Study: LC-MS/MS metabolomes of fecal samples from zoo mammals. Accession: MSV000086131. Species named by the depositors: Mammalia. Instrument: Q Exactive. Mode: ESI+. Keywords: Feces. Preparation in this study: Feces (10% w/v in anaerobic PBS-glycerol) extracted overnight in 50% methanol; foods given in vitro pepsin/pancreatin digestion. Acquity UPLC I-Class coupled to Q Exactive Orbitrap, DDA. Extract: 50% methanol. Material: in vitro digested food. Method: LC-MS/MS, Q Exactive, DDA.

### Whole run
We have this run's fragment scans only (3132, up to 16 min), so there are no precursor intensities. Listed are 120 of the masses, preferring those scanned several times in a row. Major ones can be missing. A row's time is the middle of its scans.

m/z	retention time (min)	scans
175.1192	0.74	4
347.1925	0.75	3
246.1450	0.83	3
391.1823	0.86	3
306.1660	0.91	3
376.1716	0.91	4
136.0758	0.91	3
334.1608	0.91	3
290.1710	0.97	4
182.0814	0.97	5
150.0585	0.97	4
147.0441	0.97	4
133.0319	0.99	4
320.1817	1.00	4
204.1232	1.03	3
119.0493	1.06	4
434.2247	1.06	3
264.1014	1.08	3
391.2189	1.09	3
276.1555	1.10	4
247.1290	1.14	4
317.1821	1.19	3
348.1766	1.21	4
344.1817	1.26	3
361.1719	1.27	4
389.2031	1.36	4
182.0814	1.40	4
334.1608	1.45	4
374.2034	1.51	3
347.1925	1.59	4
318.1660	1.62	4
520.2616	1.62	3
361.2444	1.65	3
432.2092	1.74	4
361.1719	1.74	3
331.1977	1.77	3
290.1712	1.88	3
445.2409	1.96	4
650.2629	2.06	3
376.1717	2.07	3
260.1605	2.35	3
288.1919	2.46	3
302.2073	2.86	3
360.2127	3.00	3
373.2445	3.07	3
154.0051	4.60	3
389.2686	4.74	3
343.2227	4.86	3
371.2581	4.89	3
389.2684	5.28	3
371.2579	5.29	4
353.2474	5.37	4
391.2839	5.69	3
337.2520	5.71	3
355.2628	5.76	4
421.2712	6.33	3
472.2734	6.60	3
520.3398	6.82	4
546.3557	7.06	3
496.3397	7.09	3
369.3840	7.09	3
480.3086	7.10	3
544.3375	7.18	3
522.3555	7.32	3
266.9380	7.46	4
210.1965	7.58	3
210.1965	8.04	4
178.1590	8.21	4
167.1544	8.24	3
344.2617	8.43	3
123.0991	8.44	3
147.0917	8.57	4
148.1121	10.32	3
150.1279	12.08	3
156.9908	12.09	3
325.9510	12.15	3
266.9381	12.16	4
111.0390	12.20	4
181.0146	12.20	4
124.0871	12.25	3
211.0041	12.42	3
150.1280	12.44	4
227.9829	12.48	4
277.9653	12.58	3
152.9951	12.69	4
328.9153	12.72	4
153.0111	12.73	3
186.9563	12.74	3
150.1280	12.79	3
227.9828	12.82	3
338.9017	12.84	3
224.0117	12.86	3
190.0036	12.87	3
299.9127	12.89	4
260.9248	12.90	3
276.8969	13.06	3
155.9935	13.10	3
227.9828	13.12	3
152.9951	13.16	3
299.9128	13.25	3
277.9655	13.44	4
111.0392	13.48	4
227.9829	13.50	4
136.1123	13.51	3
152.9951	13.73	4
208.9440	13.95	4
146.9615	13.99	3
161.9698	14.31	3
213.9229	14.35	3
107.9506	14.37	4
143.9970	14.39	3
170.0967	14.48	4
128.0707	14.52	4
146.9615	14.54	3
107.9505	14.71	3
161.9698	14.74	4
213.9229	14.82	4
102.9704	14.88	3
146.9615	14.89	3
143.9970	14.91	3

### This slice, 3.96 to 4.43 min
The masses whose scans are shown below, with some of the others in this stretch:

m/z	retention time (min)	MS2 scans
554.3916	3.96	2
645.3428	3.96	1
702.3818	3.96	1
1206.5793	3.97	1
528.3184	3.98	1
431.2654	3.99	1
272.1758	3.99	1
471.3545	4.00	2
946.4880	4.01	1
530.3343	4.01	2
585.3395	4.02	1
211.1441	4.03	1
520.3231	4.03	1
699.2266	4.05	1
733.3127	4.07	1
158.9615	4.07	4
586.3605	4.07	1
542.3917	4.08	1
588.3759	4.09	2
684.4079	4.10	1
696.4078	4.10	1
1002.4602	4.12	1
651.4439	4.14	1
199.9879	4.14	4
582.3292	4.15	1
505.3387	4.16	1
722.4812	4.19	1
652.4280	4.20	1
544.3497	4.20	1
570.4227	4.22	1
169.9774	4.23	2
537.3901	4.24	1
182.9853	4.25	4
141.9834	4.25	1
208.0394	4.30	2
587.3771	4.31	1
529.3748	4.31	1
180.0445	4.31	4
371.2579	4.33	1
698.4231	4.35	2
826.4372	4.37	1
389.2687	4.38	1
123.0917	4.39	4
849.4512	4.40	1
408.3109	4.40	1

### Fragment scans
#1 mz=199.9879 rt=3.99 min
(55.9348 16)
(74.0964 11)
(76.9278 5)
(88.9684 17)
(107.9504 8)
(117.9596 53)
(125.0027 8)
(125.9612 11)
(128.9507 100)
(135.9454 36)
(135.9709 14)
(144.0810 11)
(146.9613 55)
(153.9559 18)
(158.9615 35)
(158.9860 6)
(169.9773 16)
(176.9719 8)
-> Likely inorganic or metal-containing ion. Confidence 0.80.

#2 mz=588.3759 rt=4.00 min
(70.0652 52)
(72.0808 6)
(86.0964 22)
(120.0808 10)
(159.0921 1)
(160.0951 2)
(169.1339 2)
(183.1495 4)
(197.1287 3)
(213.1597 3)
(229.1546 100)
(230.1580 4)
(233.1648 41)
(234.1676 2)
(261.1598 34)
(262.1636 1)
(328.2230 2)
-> Composition C31H50N5O6+; not identified further. Confidence 0.99.
Peaks: m/z 70.0652 C4H8N+; m/z 72.0808 C4H10N+; m/z 86.0964 C5H12N+; m/z 120.0808 C8H10N+; m/z 183.1495 C10H19N2O+; m/z 229.1546 C11H21N2O3+; m/z 233.1648 C14H21N2O+; m/z 261.1598 C15H21N2O2+

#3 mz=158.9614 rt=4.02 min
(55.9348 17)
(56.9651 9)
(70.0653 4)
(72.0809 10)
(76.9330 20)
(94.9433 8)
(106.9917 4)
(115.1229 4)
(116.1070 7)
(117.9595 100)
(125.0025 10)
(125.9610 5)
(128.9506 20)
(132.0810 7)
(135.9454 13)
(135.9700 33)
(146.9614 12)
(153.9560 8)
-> Likely salt cluster ion. Confidence 0.80.

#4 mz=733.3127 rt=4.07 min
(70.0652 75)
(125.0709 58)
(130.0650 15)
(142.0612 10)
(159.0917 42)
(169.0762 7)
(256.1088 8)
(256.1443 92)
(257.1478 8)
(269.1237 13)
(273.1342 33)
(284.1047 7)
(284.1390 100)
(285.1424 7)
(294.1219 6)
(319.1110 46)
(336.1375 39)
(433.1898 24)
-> Likely formula C36H44N8O7S ([M+H]+, ion C36H45N8O7S+). Confidence 0.72.
Candidates for C36H44N8O7S [M+H]+, with the chance of each: CSCCC(NC(=O)C(Cc1ccc(O)cc1)NC(=O)C(Cc1cnc[nH]1)NC(=O)C(Cc1c[nH]c2ccccc12)NC(=O)C1CCCN1)C(=O)O (in silico): 0.11; CSCCC1NC(=O)C(CC(N)=O)NC(=O)C(C(C)O)N(C)C(=O)C(Cc2c[nH]c3ccccc23)NC(=O)C(Cc2c[nH]c3ccccc23)NC1=O (in silico): 0.03; something else: 0.86
Peaks: m/z 70.0652 C4H8N+; m/z 125.0709 C6H9N2O+; m/z 130.0650 C9H8N+; m/z 142.0612 C5H8N3O2+; m/z 159.0917 C10H11N2+; m/z 269.1237 C11H17N4O4+

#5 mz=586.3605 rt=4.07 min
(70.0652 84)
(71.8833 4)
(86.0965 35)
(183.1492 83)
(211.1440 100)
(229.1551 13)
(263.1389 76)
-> Composition C31H48N5O6+; not identified further. Confidence 1.00.
Peaks: m/z 70.0652 C4H8N+; m/z 86.0965 C5H12N+; m/z 183.1492 C10H19N2O+; m/z 211.1440 C11H19N2O2+; m/z 229.1551 C11H21N2O3+; m/z 263.1389 C14H19N2O3+

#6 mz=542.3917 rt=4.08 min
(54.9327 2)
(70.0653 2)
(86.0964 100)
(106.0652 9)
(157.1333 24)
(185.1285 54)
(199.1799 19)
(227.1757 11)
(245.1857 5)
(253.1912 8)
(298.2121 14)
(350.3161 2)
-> Likely formula C27H51N5O6 ([M+H]+, ion C27H52N5O6+). Confidence 0.98.
Peaks: m/z 86.0964 C5H12N+; m/z 106.0652 C7H8N+; m/z 157.1333 C8H17N2O+; m/z 185.1285 C9H17N2O2+; m/z 199.1799 C11H23N2O+; m/z 227.1757 C12H23N2O2+; m/z 245.1857 C12H25N2O3+; m/z 253.1912 C14H25N2O2+; m/z 298.2121 C15H28N3O3+

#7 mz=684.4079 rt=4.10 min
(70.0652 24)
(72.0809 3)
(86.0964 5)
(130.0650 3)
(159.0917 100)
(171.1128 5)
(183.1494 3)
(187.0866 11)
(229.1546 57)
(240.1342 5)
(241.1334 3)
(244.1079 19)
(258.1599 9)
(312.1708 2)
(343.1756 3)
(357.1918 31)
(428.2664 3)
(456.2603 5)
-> Likely formula C35H53N7O7 ([M+H]+, ion C35H54N7O7+). Confidence 0.99. Likely class: Polypeptides.
Peaks: m/z 70.0652 C4H8N+; m/z 86.0964 C5H12N+; m/z 159.0917 C10H11N2+; m/z 171.1128 C8H15N2O2+; m/z 187.0866 C11H11N2O+; m/z 229.1546 C11H21N2O3+; m/z 240.1342 C11H18N3O3+; m/z 244.1079 C13H14N3O2+; m/z 258.1599 C15H20N3O+; m/z 456.2603 C24H34N5O4+

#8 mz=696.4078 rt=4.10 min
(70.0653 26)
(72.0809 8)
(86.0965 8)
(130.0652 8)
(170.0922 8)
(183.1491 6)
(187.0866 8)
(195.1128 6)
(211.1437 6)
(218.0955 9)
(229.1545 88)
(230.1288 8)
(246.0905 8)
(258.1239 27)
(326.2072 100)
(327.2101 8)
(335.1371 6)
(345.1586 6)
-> Ion formula probably C36H54N7O7+. Confidence 0.54.
Peaks: m/z 70.0653 C4H8N+; m/z 72.0809 C4H10N+; m/z 86.0965 C5H12N+; m/z 130.0652 C9H8N+; m/z 170.0922 C7H12N3O2+; m/z 183.1491 C10H19N2O+; m/z 187.0866 C11H11N2O+; m/z 195.1128 C10H15N2O2+; m/z 211.1437 C11H19N2O2+; m/z 218.0955 C16H12N+; m/z 229.1545 C11H21N2O3+; m/z 230.1288 C13H16N3O+; m/z 246.0905 C17H12NO+; m/z 258.1239 C14H16N3O2+; m/z 326.2072 C16H28N3O4+

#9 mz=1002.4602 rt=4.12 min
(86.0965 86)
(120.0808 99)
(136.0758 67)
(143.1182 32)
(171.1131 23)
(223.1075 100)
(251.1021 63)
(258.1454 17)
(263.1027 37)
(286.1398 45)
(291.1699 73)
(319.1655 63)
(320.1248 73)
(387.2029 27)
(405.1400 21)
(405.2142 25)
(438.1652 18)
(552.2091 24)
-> Ion formula probably C46H68N9O14S+. Confidence 0.59.
Peaks: m/z 86.0965 C5H12N+; m/z 120.0808 C8H10N+; m/z 136.0758 C8H10NO+; m/z 143.1182 C7H15N2O+; m/z 171.1131 C8H15N2O2+; m/z 251.1021 C12H15N2O4+; m/z 291.1699 C16H23N2O3+

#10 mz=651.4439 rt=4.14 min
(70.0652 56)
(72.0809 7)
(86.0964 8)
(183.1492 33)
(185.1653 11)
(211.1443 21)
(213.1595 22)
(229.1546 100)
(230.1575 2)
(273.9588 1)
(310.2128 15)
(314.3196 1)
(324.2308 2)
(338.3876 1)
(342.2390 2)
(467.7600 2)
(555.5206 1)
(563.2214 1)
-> Small ions: 86.0964 C5H12N+, 72.0809 C4H10N+, 70.0652 C4H8N+. No formula scored well. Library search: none.

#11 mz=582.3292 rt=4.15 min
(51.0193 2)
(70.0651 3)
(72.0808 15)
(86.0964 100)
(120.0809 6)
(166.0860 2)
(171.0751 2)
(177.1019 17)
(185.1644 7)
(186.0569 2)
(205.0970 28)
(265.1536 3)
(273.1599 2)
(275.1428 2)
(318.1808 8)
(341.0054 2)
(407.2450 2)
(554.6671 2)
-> Likely formula C31H43N5O6 ([M+H]+, ion C31H44N5O6+). Confidence 0.98.
Candidates for C31H43N5O6 [M+H]+, with the chance of each: CCC(C)C(NC(=O)C(Cc1ccccc1)NC(=O)CN)C(=O)NC(C(=O)NC(Cc1ccccc1)C(=O)O)C(C)C (in silico): 0.20; something else: 0.80
Peaks: m/z 72.0808 C4H10N+; m/z 86.0964 C5H12N+; m/z 120.0809 C8H10N+; m/z 177.1019 C10H13N2O+; m/z 185.1644 C10H21N2O+; m/z 205.0970 C11H13N2O2+; m/z 318.1808 C17H24N3O3+

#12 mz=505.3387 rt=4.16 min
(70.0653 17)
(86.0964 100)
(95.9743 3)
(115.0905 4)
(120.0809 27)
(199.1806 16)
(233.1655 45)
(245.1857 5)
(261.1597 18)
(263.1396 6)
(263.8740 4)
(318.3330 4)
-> Likely formula C27H44N4O5 ([M+H]+, ion C27H45N4O5+). Confidence 0.95.
Peaks: m/z 70.0653 C4H8N+; m/z 86.0964 C5H12N+; m/z 120.0809 C8H10N+; m/z 199.1806 C11H23N2O+; m/z 233.1655 C14H21N2O+; m/z 245.1857 C12H25N2O3+; m/z 261.1597 C15H21N2O2+; m/z 263.1396 C14H19N2O3+

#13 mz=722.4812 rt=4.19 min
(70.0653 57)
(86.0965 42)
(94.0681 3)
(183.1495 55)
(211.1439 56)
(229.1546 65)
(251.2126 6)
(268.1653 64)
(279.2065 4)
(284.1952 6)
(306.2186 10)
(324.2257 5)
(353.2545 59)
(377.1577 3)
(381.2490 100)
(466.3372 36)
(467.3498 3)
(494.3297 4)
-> Ion formula probably C36H64N7O8+. Confidence 0.57.
Candidates for C36H63N7O8 [M+H]+, with the chance of each: CCC(C)C(NC(=O)C(CC(C)C)NC(=O)C1CCCN1C(=O)C(CC(C)C)NC(=O)C1CCCN1C(=O)C(NC(=O)CN)C(C)CC)C(=O)O: 0.30; something else: 0.70
Peaks: m/z 70.0653 C4H8N+; m/z 86.0965 C5H12N+; m/z 183.1495 C10H19N2O+; m/z 211.1439 C11H19N2O2+; m/z 229.1546 C11H21N2O3+; m/z 251.2126 C15H27N2O+; m/z 268.1653 C13H22N3O3+; m/z 279.2065 C16H27N2O2+; m/z 494.3297 C20H44N7O7+

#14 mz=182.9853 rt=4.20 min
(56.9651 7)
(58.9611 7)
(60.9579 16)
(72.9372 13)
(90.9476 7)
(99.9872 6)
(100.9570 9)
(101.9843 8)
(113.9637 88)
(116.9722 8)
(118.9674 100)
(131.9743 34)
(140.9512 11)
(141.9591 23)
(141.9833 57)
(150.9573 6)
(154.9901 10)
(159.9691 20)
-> Likely inorganic or metal-containing ion. Confidence 0.80.

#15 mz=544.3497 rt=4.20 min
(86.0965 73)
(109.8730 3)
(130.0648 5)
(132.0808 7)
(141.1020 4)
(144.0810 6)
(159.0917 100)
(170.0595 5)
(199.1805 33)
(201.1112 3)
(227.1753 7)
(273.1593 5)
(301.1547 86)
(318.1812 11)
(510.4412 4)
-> Likely formula C29H45N5O5 ([M+H]+, ion C29H46N5O5+). Confidence 0.99. Likely class: Polypeptides.
Peaks: m/z 86.0965 C5H12N+; m/z 130.0648 C9H8N+; m/z 132.0808 C9H10N+; m/z 141.1020 C7H13N2O+; m/z 144.0810 C10H10N+; m/z 159.0917 C10H11N2+; m/z 170.0595 C11H8NO+; m/z 199.1805 C11H23N2O+; m/z 227.1753 C12H23N2O2+; m/z 273.1593 C16H21N2O2+; m/z 301.1547 C17H21N2O3+; m/z 318.1812 C17H24N3O3+

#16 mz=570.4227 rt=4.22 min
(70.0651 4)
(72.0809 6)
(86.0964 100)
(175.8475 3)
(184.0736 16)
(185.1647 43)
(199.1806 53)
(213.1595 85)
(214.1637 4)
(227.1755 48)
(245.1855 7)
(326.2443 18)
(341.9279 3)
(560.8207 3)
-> Likely formula C29H55N5O6 ([M+H]+, ion C29H56N5O6+). Confidence 0.98.
Peaks: m/z 72.0809 C4H10N+; m/z 86.0964 C5H12N+; m/z 185.1647 C10H21N2O+; m/z 199.1806 C11H23N2O+; m/z 213.1595 C11H21N2O2+; m/z 227.1755 C12H23N2O2+; m/z 245.1855 C12H25N2O3+; m/z 326.2443 C17H32N3O3+

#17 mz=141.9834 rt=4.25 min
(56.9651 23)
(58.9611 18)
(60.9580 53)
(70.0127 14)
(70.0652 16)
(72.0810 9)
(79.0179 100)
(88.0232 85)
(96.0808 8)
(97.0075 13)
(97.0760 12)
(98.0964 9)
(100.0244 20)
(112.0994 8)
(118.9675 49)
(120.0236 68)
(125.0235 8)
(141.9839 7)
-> Small ions: 79.0179 C5H3O+. No formula scored well. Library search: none.

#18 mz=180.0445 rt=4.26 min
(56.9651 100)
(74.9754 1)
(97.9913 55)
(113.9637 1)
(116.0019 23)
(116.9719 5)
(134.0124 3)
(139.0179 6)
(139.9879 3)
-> Probably not a sample metabolite as such: calcium adduct ion, CaC6H10N3O+. Confidence 0.94.

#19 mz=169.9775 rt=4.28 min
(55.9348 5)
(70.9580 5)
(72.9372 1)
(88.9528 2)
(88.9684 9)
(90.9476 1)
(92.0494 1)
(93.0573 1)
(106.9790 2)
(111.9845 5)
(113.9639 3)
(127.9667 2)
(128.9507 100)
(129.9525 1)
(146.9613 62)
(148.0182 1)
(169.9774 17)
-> Likely inorganic or metal-containing ion. Confidence 0.80.

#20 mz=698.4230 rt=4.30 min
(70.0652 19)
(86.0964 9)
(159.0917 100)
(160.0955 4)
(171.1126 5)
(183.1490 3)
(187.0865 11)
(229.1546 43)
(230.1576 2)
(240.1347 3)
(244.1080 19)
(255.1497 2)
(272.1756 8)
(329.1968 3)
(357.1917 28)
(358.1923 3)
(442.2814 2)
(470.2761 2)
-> Small ions: 171.1126 C8H15N2O2+, 159.0917 C10H11N2+, 86.0964 C5H12N+, 70.0652 C4H8N+. Tentative formulas, best first: C35H60N3O11+, score 0.26. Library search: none.

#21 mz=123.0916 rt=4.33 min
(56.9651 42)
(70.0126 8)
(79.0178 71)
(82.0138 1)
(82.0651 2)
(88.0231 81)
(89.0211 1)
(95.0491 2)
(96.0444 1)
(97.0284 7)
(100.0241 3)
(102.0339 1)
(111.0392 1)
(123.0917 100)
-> Ion formula probably C7H11N2+. This spectrum alone may not be enough to confirm it. Some main peaks are unassigned, so the spectrum may be mixed.

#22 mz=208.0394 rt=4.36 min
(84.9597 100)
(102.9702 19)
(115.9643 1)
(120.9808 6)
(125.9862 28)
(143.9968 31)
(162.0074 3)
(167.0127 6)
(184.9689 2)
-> Probably not a sample metabolite as such: calcium adduct ion, CaC7H10N3O2+. Confidence 0.80.

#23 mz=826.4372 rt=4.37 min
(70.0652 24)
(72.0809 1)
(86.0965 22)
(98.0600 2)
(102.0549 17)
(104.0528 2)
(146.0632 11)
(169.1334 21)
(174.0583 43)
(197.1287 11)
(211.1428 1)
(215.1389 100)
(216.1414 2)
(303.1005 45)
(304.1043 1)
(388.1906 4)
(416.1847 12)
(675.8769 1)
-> Small ions: 169.1334 C9H17N2O+, 102.0549 C4H8NO2+, 86.0965 C5H12N+, 70.0652 C4H8N+. No formula scored well. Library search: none.

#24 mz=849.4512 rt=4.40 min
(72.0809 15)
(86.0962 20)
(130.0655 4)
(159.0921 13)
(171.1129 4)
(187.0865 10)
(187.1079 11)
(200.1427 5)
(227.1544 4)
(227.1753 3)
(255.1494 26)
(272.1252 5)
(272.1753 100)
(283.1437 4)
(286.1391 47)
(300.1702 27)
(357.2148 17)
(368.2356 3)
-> [M+H]+ of C43H60N8O10; a weak lead is CCC(C)C(NC(=O)C(N)Cc1c[nH]c2ccccc12)C(=O)NC(CC(C)C)C(=O)NCC(=O)NC(CC(=O)O)C(=O)NC(C(=O)NC(Cc1ccccc1)C(=O)O)C(C)C or something close to it. Confidence 0.52. Likely class: Polypeptides.
Peaks: m/z 72.0809 C4H10N+; m/z 86.0962 C5H12N+; m/z 130.0655 C9H8N+; m/z 159.0921 C10H11N2+; m/z 171.1129 C8H15N2O2+; m/z 187.0865 C11H11N2O+; m/z 187.1079 C8H15N2O3+; m/z 200.1427 C14H18N+; m/z 255.1494 C16H19N2O+; m/z 272.1252 C12H14N7O+; m/z 272.1753 C16H22N3O+; m/z 283.1437 C17H19N2O2+; m/z 286.1391 C12H20N3O5+; m/z 300.1702 C17H22N3O2+; m/z 357.2148 C17H25N8O+

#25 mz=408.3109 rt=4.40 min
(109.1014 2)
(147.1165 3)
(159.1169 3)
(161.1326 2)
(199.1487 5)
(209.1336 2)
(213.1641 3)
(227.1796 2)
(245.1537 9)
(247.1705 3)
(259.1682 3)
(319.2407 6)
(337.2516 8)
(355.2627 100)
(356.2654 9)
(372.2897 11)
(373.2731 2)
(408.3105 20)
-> [M+NH4]+ of C24H38O4; a weak lead is 7alpha-hydroxy-3-oxo-5beta-cholan-24-oate, CC(CCC(=O)O)C1CCC2C3C(O)CC4CC(=O)CCC4(C)C3CCC12C or something close to it. Confidence 0.66. Likely class: Steroids and steroid derivatives.
Peaks: m/z 199.1487 C15H19+; m/z 337.2516 C24H33O+; m/z 355.2627 C24H35O2+ loss of 2 H2O + NH3; m/z 372.2897 C24H38NO2+ loss of 2 H2O; m/z 408.3105 C24H42NO4+ (precursor)

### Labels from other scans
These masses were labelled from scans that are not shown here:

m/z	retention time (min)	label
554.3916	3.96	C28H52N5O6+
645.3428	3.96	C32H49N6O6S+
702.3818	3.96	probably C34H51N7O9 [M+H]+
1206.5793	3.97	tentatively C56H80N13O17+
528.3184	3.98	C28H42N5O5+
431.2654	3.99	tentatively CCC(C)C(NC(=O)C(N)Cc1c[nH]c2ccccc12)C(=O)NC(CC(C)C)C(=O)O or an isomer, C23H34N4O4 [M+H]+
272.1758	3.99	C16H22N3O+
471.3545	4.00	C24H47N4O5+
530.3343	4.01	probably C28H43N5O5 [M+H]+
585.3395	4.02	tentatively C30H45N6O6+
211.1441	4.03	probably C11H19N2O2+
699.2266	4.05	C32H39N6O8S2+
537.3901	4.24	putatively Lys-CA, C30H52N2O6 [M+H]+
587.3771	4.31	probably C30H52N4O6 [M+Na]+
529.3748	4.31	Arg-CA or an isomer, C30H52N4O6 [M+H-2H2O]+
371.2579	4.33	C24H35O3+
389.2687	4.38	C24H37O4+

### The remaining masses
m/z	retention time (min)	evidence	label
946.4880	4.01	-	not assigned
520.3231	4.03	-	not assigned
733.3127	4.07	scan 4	probably C36H44N8O7S [M+H]+
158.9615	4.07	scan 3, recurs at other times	probably a salt cluster ion (perhaps background, or a peak's tail)
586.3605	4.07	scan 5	C31H48N5O6+
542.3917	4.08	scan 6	probably C27H51N5O6 [M+H]+
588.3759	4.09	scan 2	C31H50N5O6+
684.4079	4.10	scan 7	probably C35H53N7O7 [M+H]+
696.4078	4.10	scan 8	tentatively C36H54N7O7+
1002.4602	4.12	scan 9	tentatively C46H68N9O14S+
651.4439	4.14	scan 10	not assigned
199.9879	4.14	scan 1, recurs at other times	probably an inorganic or metal-containing ion (perhaps background, or a peak's tail)
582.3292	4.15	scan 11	probably C31H43N5O6 [M+H]+
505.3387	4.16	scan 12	probably C27H44N4O5 [M+H]+
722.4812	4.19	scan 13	tentatively C36H64N7O8+
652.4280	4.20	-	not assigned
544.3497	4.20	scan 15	probably C29H45N5O5 [M+H]+
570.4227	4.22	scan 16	probably C29H55N5O6 [M+H]+
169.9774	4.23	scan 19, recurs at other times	probably an inorganic or metal-containing ion (perhaps background, or a peak's tail)
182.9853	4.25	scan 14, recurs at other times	probably an inorganic or metal-containing ion (perhaps background, or a peak's tail)
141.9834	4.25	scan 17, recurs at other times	not assigned (perhaps background, or a peak's tail)
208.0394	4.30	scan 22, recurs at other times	probably a calcium adduct ion (perhaps background, or a peak's tail)
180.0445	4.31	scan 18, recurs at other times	probably a calcium adduct ion (perhaps background, or a peak's tail)
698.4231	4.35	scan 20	not assigned
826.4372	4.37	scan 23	not assigned
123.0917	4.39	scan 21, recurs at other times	tentatively C7H11N2+ (the spectrum may be mixed) (perhaps background, or a peak's tail)
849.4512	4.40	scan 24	tentatively CCC(C)C(NC(=O)C(N)Cc1c[nH]c2ccccc12)C(=O)NC(CC(C)C)C(=O)NCC(=O)NC(CC(=O)O)C(=O)NC(C(=O)NC(Cc1ccccc1)C(=O)O)C(C)C or an isomer, C43H60N8O10 [M+H]+
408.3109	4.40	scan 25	tentatively 7alpha-hydroxy-3-oxo-5beta-cholan-24-oate or an isomer, C24H38O4 [M+NH4]+